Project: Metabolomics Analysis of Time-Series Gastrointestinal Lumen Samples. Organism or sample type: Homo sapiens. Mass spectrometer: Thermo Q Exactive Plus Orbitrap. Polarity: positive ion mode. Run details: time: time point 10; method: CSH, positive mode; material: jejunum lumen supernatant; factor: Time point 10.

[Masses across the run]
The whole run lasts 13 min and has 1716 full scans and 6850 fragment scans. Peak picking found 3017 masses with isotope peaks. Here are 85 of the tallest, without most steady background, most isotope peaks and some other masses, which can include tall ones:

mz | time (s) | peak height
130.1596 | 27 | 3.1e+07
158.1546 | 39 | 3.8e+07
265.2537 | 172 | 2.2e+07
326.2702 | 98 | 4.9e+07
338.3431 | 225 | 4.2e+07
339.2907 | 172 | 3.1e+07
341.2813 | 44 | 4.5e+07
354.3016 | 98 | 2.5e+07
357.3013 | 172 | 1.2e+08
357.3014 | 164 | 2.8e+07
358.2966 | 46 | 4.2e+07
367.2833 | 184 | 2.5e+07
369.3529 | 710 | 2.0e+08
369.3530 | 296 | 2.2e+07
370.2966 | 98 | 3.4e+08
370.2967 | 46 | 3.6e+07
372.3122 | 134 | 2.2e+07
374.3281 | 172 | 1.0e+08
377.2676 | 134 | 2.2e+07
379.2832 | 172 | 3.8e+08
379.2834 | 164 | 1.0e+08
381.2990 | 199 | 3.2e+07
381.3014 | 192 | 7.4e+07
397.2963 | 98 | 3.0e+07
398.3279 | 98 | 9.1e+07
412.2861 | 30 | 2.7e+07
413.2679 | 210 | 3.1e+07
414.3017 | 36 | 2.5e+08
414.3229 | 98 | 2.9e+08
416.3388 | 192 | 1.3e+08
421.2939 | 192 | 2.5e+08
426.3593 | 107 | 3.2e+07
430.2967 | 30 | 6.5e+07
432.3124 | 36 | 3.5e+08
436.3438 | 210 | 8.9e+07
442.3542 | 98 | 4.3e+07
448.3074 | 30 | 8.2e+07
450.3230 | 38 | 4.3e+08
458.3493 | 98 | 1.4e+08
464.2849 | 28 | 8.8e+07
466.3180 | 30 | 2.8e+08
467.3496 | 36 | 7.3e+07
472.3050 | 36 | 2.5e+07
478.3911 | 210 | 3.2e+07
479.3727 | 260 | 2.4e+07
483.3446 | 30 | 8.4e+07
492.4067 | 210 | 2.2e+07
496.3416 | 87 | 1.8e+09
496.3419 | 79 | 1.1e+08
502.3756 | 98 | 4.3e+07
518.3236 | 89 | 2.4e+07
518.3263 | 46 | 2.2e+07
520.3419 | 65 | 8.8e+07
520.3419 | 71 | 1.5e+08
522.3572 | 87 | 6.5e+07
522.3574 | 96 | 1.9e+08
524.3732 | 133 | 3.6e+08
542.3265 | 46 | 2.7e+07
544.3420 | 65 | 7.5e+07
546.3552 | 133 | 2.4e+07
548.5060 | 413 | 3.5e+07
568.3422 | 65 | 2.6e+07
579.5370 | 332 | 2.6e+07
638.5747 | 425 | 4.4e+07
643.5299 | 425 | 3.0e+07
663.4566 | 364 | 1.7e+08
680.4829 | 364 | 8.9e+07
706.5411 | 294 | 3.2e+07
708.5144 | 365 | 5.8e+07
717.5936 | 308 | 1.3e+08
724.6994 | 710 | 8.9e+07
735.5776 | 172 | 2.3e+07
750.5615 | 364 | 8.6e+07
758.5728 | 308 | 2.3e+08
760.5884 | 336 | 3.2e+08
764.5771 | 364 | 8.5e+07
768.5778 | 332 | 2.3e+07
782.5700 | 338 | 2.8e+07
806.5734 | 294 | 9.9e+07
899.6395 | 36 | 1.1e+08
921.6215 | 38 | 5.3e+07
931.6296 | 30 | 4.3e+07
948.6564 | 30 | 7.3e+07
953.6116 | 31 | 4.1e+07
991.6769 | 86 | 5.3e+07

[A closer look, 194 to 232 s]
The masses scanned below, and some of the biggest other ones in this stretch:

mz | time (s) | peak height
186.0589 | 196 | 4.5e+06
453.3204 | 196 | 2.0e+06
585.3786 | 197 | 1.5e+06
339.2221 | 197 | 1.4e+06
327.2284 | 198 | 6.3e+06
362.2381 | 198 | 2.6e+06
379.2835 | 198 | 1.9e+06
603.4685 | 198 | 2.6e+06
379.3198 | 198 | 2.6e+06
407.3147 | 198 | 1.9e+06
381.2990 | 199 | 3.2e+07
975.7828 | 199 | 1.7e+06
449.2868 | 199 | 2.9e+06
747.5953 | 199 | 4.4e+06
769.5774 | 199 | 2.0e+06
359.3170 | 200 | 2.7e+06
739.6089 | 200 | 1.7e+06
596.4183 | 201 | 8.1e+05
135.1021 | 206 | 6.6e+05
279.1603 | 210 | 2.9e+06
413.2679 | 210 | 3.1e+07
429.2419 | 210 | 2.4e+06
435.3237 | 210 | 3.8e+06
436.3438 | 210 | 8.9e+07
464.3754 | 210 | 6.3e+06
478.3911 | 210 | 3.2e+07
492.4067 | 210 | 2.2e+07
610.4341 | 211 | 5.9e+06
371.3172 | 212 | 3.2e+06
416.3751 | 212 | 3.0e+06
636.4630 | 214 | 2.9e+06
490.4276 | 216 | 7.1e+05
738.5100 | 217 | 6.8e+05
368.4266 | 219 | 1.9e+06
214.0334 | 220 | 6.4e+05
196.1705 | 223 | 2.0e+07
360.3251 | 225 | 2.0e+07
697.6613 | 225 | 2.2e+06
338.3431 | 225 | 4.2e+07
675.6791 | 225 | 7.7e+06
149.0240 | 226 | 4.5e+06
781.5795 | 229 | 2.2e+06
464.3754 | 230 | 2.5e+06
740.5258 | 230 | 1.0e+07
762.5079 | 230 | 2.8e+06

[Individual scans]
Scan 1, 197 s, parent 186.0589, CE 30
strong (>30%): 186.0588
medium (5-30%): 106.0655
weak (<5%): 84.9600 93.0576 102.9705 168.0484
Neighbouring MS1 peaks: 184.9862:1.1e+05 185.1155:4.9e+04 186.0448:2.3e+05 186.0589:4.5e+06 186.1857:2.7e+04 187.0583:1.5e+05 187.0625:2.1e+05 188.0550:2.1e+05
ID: Ion formula probably C8H12NO2S+.
Assigned peaks: m/z 93.0576 C6H7N+• | m/z 106.0655 C7H8N+ (loss of CH4O2S) | m/z 168.0484 C8H10NOS+ (loss of H2O) | m/z 186.0588 C8H12NO2S+ (precursor)

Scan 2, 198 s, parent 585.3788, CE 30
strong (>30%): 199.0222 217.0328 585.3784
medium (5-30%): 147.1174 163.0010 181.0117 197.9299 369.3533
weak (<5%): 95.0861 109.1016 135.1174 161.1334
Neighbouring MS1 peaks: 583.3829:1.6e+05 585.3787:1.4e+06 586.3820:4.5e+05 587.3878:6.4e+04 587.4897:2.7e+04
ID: Tentatively Cholesterol glucosiduronate, CC(C)CCCC(C)C1CCC2C3CC=C4CC(OC5OC(C(=O)O)C(O)C(O)C5O)CCC4(C)C3CCC12C or a related isomer (C33H54O7, [M+Na]+). Class: Steroids and steroid derivatives.
Assigned peaks: m/z 95.0861 C7H11+ | m/z 135.1174 C10H15+ | m/z 147.1174 C11H15+ | m/z 161.1334 C12H17+ | m/z 163.0010 C6H4NaO4+ | m/z 181.0117 C6H6NaO5+ | m/z 199.0222 C6H8NaO6+ | m/z 217.0328 C6H10NaO7+ | m/z 369.3533 C27H45+ | m/z 585.3784 C33H54NaO7+ (precursor)

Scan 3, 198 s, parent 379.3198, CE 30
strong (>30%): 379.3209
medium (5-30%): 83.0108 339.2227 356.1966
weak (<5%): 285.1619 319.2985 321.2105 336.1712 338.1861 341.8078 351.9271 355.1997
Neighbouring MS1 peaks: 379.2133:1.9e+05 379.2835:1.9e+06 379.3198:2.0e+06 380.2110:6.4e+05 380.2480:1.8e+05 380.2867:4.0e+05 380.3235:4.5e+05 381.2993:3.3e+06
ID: Ion formula probably C22H44NaO3+. The spectrum may be mixed.

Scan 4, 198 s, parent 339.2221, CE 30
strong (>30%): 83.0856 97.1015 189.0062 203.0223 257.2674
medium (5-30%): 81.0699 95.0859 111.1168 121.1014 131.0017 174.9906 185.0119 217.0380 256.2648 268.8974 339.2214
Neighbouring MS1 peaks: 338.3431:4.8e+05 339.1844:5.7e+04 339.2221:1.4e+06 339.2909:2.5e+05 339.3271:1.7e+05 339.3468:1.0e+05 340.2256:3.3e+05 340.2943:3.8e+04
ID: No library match. No confident formula. By mass alone: 121.1014 C9H13+, 111.1168 C8H15+, 97.1015 C7H13+, 95.0859 C7H11+, 83.0856 C6H11+, 81.0699 C6H9+.

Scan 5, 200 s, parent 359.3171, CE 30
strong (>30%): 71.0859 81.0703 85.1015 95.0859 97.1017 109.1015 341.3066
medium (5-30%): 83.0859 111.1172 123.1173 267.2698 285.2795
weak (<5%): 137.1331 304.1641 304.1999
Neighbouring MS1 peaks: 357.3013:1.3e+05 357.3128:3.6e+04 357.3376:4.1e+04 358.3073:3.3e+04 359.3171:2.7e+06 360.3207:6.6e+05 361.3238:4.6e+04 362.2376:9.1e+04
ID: Tentative: MG 18:0 (C21H42O4, [M+H]+). Belongs to monoacylglycerol.
Assigned peaks: m/z 71.0859 C5H11+ | m/z 81.0703 C6H9+ | m/z 83.0859 C6H11+ | m/z 85.1015 C6H13+ | m/z 95.0859 C7H11+ | m/z 97.1017 C7H13+ | m/z 109.1015 C8H13+ | m/z 111.1172 C8H15+ | m/z 123.1173 C9H15+ | m/z 137.1331 C10H17+ | m/z 267.2698 C18H35O+ (loss of C3H8O3) | m/z 285.2795 C18H37O2+ (loss of C3H6O2) | m/z 341.3066 C21H41O3+ (loss of H2O)

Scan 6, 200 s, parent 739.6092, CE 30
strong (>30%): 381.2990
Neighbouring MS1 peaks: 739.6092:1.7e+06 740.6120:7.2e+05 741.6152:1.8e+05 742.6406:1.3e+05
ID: Comes out with scan 5, and together they fit one molecule, C21H42O4, as [M+H]+ there and [2M+Na]+ here. Likely the lipid MG 18:0 (C21H42O4, [2M+Na]+). Another ion of the same compound would help confirm this.
Assigned peaks: m/z 381.2990 C21H42NaO4+

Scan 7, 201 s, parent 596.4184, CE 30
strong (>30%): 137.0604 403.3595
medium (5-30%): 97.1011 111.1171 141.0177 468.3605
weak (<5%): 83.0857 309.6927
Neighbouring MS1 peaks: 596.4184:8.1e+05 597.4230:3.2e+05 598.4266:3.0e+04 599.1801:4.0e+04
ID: C33H58NO8+; most likely C33H54O8 as [M+NH4]+. No structure assigned.
Assigned peaks: m/z 97.1011 C7H13+ | m/z 111.1171 C8H15+ | m/z 137.0604 C8H9O2+ | m/z 403.3595 C27H47O2+ (loss of C6H11NO6)

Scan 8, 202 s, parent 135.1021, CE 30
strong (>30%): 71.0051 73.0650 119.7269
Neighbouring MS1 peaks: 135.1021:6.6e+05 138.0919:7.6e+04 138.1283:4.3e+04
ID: C6H15O3+; most likely C6H14O3 as [M+H]+. No structure assigned. A better scan would help confirm this.
Assigned peaks: m/z 73.0650 C4H9O+ (loss of C2H6O2)
Possible structures for C6H14O3 [M+H]+ (probability): 2-(2-Ethoxyethoxy)ethanol, CCOCCOCCO 0.24 | something else 0.76

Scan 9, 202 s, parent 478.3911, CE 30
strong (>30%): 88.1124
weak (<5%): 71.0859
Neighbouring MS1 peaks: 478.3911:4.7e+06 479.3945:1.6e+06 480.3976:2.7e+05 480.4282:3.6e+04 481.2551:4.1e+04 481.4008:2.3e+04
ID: Ion formula probably C29H52NO4+.
Assigned peaks: m/z 88.1124 C5H14N+

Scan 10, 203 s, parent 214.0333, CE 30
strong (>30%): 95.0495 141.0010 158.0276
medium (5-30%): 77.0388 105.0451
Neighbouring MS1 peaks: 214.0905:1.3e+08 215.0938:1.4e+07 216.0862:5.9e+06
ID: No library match. No confident formula. The spectrum may be mixed.

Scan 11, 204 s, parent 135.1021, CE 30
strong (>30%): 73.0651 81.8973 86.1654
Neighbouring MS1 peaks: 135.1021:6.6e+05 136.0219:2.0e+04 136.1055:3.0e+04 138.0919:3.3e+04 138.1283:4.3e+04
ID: Ion formula C6H15O3+; adduct and structure open. A better scan would help confirm this. Much of the strong signal is not assigned to this ion.

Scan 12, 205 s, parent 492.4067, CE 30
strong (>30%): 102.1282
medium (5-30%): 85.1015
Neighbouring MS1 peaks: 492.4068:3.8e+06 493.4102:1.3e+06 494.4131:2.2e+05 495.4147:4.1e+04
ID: Ion formula probably C30H54NO4+.
Assigned peaks: m/z 85.1015 C6H13+ | m/z 102.1282 C6H16N+

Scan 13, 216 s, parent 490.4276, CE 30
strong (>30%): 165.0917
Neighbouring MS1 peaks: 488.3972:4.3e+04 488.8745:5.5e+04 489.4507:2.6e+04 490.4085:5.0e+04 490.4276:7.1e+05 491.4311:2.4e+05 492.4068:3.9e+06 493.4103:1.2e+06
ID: Ion formula C31H56NO3+; adduct and structure open. Class: Prenol lipids.
Assigned peaks: m/z 165.0917 C10H13O2+

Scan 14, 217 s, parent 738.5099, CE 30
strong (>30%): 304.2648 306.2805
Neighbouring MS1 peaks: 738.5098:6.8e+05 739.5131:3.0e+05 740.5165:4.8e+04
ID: C41H73NO8P+; most likely C41H72NO8P as [M+H]+. No structure assigned. Class: Glycerophospholipids.
Assigned peaks: m/z 304.2648 C20H34NO+ | m/z 306.2805 C20H36NO+

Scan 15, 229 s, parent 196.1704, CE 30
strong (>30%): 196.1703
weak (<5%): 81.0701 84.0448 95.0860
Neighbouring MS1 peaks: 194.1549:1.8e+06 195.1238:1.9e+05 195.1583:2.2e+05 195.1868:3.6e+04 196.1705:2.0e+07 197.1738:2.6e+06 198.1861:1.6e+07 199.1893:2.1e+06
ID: Ion formula C12H22NO+; adduct and structure open.
Assigned peaks: m/z 81.0701 C6H9+ (loss of C6H13NO) | m/z 84.0448 C4H6NO+ (loss of C8H16) | m/z 95.0860 C7H11+ (loss of C5H11NO) | m/z 196.1703 C12H22NO+ (precursor)

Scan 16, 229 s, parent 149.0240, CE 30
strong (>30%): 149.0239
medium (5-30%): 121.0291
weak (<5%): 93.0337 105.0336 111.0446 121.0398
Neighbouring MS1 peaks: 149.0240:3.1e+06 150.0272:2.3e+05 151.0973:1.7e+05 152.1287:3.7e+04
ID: Ion formula C8H5O3+; adduct and structure open. May be an in-source fragment.
Assigned peaks: m/z 93.0337 C6H5O+ (loss of C2O2) | m/z 121.0291 C7H5O2+ (loss of CO) | m/z 149.0239 C8H5O3+ (precursor)

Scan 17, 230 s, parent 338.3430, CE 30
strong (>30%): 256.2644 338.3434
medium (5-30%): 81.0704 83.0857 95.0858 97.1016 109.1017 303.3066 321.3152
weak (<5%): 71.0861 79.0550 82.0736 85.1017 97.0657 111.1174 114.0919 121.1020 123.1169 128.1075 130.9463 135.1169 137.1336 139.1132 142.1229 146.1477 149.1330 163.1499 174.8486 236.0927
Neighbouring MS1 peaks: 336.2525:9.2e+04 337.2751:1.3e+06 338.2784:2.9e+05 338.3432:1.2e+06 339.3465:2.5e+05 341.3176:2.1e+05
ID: Level 3: C22H43NO | [M+H]+ | FA 22:1 amide or isomer.
Assigned peaks: m/z 71.0861 C5H11+ | m/z 81.0704 C6H9+ | m/z 83.0857 C6H11+ | m/z 95.0858 C7H11+ | m/z 97.1016 C7H13+ | m/z 109.1017 C8H13+ | m/z 111.1174 C8H15+ | m/z 114.0919 C6H12NO+ | m/z 121.1020 C9H13+ | m/z 135.1169 C10H15+ | m/z 149.1330 C11H17+ | m/z 256.2644 C16H34NO+ (loss of C6H10) | m/z 303.3066 C22H39+ (loss of H2O + NH3) | m/z 338.3434 C22H44NO+ (precursor)

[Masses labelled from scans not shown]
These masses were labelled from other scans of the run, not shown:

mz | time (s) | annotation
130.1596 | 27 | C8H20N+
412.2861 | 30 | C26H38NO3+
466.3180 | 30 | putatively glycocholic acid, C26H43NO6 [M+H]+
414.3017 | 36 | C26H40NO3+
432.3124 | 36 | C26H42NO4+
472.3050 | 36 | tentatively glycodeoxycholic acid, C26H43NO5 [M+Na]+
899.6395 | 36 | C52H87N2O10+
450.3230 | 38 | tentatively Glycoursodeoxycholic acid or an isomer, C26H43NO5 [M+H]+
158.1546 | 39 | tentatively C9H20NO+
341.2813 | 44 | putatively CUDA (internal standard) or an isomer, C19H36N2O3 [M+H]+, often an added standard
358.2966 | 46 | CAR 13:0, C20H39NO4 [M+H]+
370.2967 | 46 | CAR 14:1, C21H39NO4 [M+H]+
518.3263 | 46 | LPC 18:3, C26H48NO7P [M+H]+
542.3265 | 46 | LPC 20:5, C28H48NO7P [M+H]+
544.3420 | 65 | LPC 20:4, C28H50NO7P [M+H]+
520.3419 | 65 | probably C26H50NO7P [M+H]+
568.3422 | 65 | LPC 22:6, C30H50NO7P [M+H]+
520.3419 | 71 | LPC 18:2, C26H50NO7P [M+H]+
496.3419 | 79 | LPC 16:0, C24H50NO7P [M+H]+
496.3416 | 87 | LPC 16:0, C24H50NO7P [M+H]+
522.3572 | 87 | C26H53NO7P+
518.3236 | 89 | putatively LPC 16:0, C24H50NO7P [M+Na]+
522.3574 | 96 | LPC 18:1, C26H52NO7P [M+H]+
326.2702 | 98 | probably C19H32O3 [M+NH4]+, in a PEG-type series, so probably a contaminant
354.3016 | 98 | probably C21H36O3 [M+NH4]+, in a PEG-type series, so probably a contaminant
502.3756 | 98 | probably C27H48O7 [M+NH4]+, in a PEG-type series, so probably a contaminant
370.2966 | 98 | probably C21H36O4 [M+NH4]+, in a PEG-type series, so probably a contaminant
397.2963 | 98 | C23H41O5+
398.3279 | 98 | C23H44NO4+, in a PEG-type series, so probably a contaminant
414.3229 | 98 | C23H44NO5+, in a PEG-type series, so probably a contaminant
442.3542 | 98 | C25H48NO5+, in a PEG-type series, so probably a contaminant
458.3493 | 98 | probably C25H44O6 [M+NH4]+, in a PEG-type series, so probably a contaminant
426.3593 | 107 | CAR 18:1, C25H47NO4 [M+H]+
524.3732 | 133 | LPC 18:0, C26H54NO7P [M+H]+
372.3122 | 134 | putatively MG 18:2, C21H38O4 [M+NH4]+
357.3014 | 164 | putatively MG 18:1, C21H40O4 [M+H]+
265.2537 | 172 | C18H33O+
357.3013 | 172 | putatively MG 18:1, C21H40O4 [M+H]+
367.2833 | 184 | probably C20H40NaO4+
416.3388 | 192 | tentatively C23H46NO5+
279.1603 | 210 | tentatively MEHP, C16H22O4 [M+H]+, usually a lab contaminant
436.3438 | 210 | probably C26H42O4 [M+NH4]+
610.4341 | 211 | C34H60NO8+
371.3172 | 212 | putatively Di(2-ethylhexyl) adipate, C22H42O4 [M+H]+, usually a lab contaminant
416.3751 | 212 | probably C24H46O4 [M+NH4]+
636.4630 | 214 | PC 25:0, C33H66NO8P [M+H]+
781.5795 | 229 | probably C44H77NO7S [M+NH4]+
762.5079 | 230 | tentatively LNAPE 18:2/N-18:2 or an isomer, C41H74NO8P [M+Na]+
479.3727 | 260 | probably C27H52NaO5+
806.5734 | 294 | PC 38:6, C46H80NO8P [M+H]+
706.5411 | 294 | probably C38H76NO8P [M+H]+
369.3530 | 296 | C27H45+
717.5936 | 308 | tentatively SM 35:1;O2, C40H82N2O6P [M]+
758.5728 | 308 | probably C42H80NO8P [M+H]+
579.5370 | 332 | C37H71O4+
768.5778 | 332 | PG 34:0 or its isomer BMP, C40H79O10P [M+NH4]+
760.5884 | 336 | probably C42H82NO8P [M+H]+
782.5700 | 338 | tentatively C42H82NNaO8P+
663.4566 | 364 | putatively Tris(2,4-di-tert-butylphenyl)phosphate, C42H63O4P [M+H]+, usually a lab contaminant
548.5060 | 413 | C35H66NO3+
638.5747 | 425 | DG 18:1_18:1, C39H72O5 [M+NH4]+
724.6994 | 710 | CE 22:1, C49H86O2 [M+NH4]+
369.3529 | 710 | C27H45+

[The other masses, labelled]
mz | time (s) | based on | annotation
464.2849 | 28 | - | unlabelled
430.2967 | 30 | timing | probably [M+H-2H2O]+ of the molecule that gives 466.3180 (putatively glycocholic acid)
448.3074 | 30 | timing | probably [M+H-H2O]+ of the molecule that gives 466.3180 (putatively glycocholic acid)
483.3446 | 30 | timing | probably [M+NH4]+ of the molecule that gives 466.3180 (putatively glycocholic acid)
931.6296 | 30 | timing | probably [2M+H]+ of the molecule that gives 466.3180 (putatively glycocholic acid)
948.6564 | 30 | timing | probably [2M+NH4]+ of the molecule that gives 466.3180 (putatively glycocholic acid)
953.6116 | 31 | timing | probably [2M+Na]+ of the molecule that gives 466.3180 (putatively glycocholic acid)
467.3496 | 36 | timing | probably [M+NH4]+ of the molecule that gives 472.3050 (tentatively glycodeoxycholic acid)
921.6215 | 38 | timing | probably [2M+Na]+ of the molecule that gives 450.3230 (tentatively Glycoursodeoxycholic acid or an isomer)
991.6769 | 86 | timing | probably [2M+H]+ of the molecule that gives 496.3416 (LPC 16:0)
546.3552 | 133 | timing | probably [M+Na]+ of the molecule that gives 524.3732 (LPC 18:0)
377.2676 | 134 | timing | probably [M+Na]+ of the molecule that gives 372.3122 (putatively MG 18:2)
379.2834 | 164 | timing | probably [M+Na]+ of the molecule that gives 357.3014 (putatively MG 18:1)
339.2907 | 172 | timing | probably [M+H-H2O]+ of the molecule that gives 357.3013 (putatively MG 18:1)
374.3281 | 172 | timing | probably [M+NH4]+ of the molecule that gives 357.3013 (putatively MG 18:1)
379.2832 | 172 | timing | probably [M+Na]+ of the molecule that gives 357.3013 (putatively MG 18:1)
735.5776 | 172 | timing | probably [2M+Na]+ of the molecule that gives 357.3013 (putatively MG 18:1)
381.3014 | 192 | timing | probably [M+H-H2O]+ of the molecule that gives 416.3388 (tentatively C23H42O5)
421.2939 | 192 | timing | probably [M+Na]+ of the molecule that gives 416.3388 (tentatively C23H42O5)
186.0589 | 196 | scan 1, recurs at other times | tentatively C8H12NO2S+ (perhaps background, or a peak's tail)
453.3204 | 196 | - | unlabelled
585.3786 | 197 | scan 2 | tentatively Cholesterol glucosiduronate or an isomer, C33H54O7 [M+Na]+
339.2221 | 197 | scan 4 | unlabelled
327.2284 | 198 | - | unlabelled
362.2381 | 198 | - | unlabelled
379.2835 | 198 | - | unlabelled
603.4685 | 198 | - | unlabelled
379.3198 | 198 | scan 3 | tentatively C22H44NaO3+ (the spectrum may be mixed)
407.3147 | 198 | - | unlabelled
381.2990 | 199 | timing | probably [M+Na]+ of the molecule that gives 739.6089 (likely MG 18:0)
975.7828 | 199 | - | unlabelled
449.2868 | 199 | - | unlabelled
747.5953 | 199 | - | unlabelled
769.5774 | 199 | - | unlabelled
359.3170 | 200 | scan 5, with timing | probably [M+H]+ of the molecule that gives 739.6089 (likely MG 18:0)
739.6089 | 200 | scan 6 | likely MG 18:0, C21H42O4 [2M+Na]+
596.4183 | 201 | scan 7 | probably C33H54O8 [M+NH4]+
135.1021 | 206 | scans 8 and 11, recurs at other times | probably C6H14O3 [M+H]+ (perhaps background, or a peak's tail)
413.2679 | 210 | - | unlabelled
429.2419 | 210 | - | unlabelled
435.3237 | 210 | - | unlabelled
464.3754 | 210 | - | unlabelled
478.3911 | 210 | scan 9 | tentatively C29H52NO4+
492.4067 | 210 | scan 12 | tentatively C30H54NO4+
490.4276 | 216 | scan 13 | C31H56NO3+
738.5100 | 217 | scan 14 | probably C41H72NO8P [M+H]+
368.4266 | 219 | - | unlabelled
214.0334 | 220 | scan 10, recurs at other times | unlabelled (perhaps background, or a peak's tail)
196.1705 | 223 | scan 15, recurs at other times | C12H22NO+ (perhaps background, or a peak's tail)
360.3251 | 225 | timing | probably [M+Na]+ of the molecule that gives 338.3431 (tentatively FA 22:1 amide or an isomer), usually a lab contaminant
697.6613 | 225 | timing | probably [2M+Na]+ of the molecule that gives 338.3431 (tentatively FA 22:1 amide or an isomer), usually a lab contaminant
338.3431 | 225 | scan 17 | tentatively FA 22:1 amide or an isomer, C22H43NO [M+H]+, usually a lab contaminant
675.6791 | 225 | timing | probably [2M+H]+ of the molecule that gives 338.3431 (tentatively FA 22:1 amide or an isomer), usually a lab contaminant
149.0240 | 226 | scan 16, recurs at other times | C8H5O3+ (perhaps background, or a peak's tail)
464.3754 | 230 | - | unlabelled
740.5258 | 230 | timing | probably [M+H]+ of the molecule that gives 762.5079 (tentatively LNAPE 18:2/N-18:2 or an isomer)
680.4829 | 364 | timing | probably [M+NH4]+ of the molecule that gives 663.4566 (putatively Tris(2,4-di-tert-butylphenyl)phosphate), usually a lab contaminant
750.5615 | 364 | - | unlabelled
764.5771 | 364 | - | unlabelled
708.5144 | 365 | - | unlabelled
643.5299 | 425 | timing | probably [M+Na]+ of the molecule that gives 638.5747 (DG 18:1_18:1)

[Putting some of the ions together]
- At 30 s, 7 masses probably come from one molecule, putatively glycocholic acid (C26H43NO6): 466.3180 [M+H]+, 483.3446 [M+NH4]+, 448.3074 [M+H-H2O]+, 430.2967 [M+H-2H2O]+, 931.6296 [2M+H]+, 953.6116 [2M+Na]+ and 948.6564 [2M+NH4]+.
- At 36 s, 2 masses probably come from one molecule, tentatively glycodeoxycholic acid (C26H43NO5): 472.3050 [M+Na]+ and 467.3496 [M+NH4]+.
- At 38 s, 2 masses probably come from one molecule, tentatively Glycoursodeoxycholic acid or an isomer (C26H43NO5): 450.3230 [M+H]+ and 921.6215 [2M+Na]+.
- At 87 s, 2 masses probably come from one molecule, LPC 16:0 (C24H50NO7P): 496.3416 [M+H]+ and 991.6769 [2M+H]+.
- At 133 s, 2 masses probably come from one molecule, LPC 18:0 (C26H54NO7P): 524.3732 [M+H]+ and 546.3552 [M+Na]+.
- At 134 s, 2 masses probably come from one molecule, putatively MG 18:2 (C21H38O4): 372.3122 [M+NH4]+ and 377.2676 [M+Na]+.
- At 164 s, 2 masses probably come from one molecule, putatively MG 18:1 (C21H40O4): 357.3014 [M+H]+ and 379.2834 [M+Na]+.
- At 172 s, 5 masses probably come from one molecule, putatively MG 18:1 (C21H40O4): 357.3013 [M+H]+, 379.2832 [M+Na]+, 374.3281 [M+NH4]+, 339.2907 [M+H-H2O]+ and 735.5776 [2M+Na]+.
- At 192 s, 3 masses probably come from one molecule, C23H42O5: 416.3388 [M+NH4]+, 421.2939 [M+Na]+ and 381.3014 [M+H-H2O]+.
- At 200 s, 3 masses probably come from one molecule, likely MG 18:0 (C21H42O4): 739.6089 [2M+Na]+, 359.3170 [M+H]+ and 381.2990 [M+Na]+.
- At 225 s, 4 masses probably come from one molecule, tentatively FA 22:1 amide or an isomer (C22H43NO), usually a lab contaminant: 338.3431 [M+H]+, 360.3251 [M+Na]+, 675.6791 [2M+H]+ and 697.6613 [2M+Na]+.
- At 230 s, 2 masses probably come from one molecule, tentatively LNAPE 18:2/N-18:2 or an isomer (C41H74NO8P): 762.5079 [M+Na]+ and 740.5258 [M+H]+.
- At 364 s, 2 masses probably come from one molecule, putatively Tris(2,4-di-tert-butylphenyl)phosphate (C42H63O4P), usually a lab contaminant: 663.4566 [M+H]+ and 680.4829 [M+NH4]+.
- At 425 s, 2 masses probably come from one molecule, DG 18:1_18:1 (C39H72O5): 638.5747 [M+NH4]+ and 643.5299 [M+Na]+.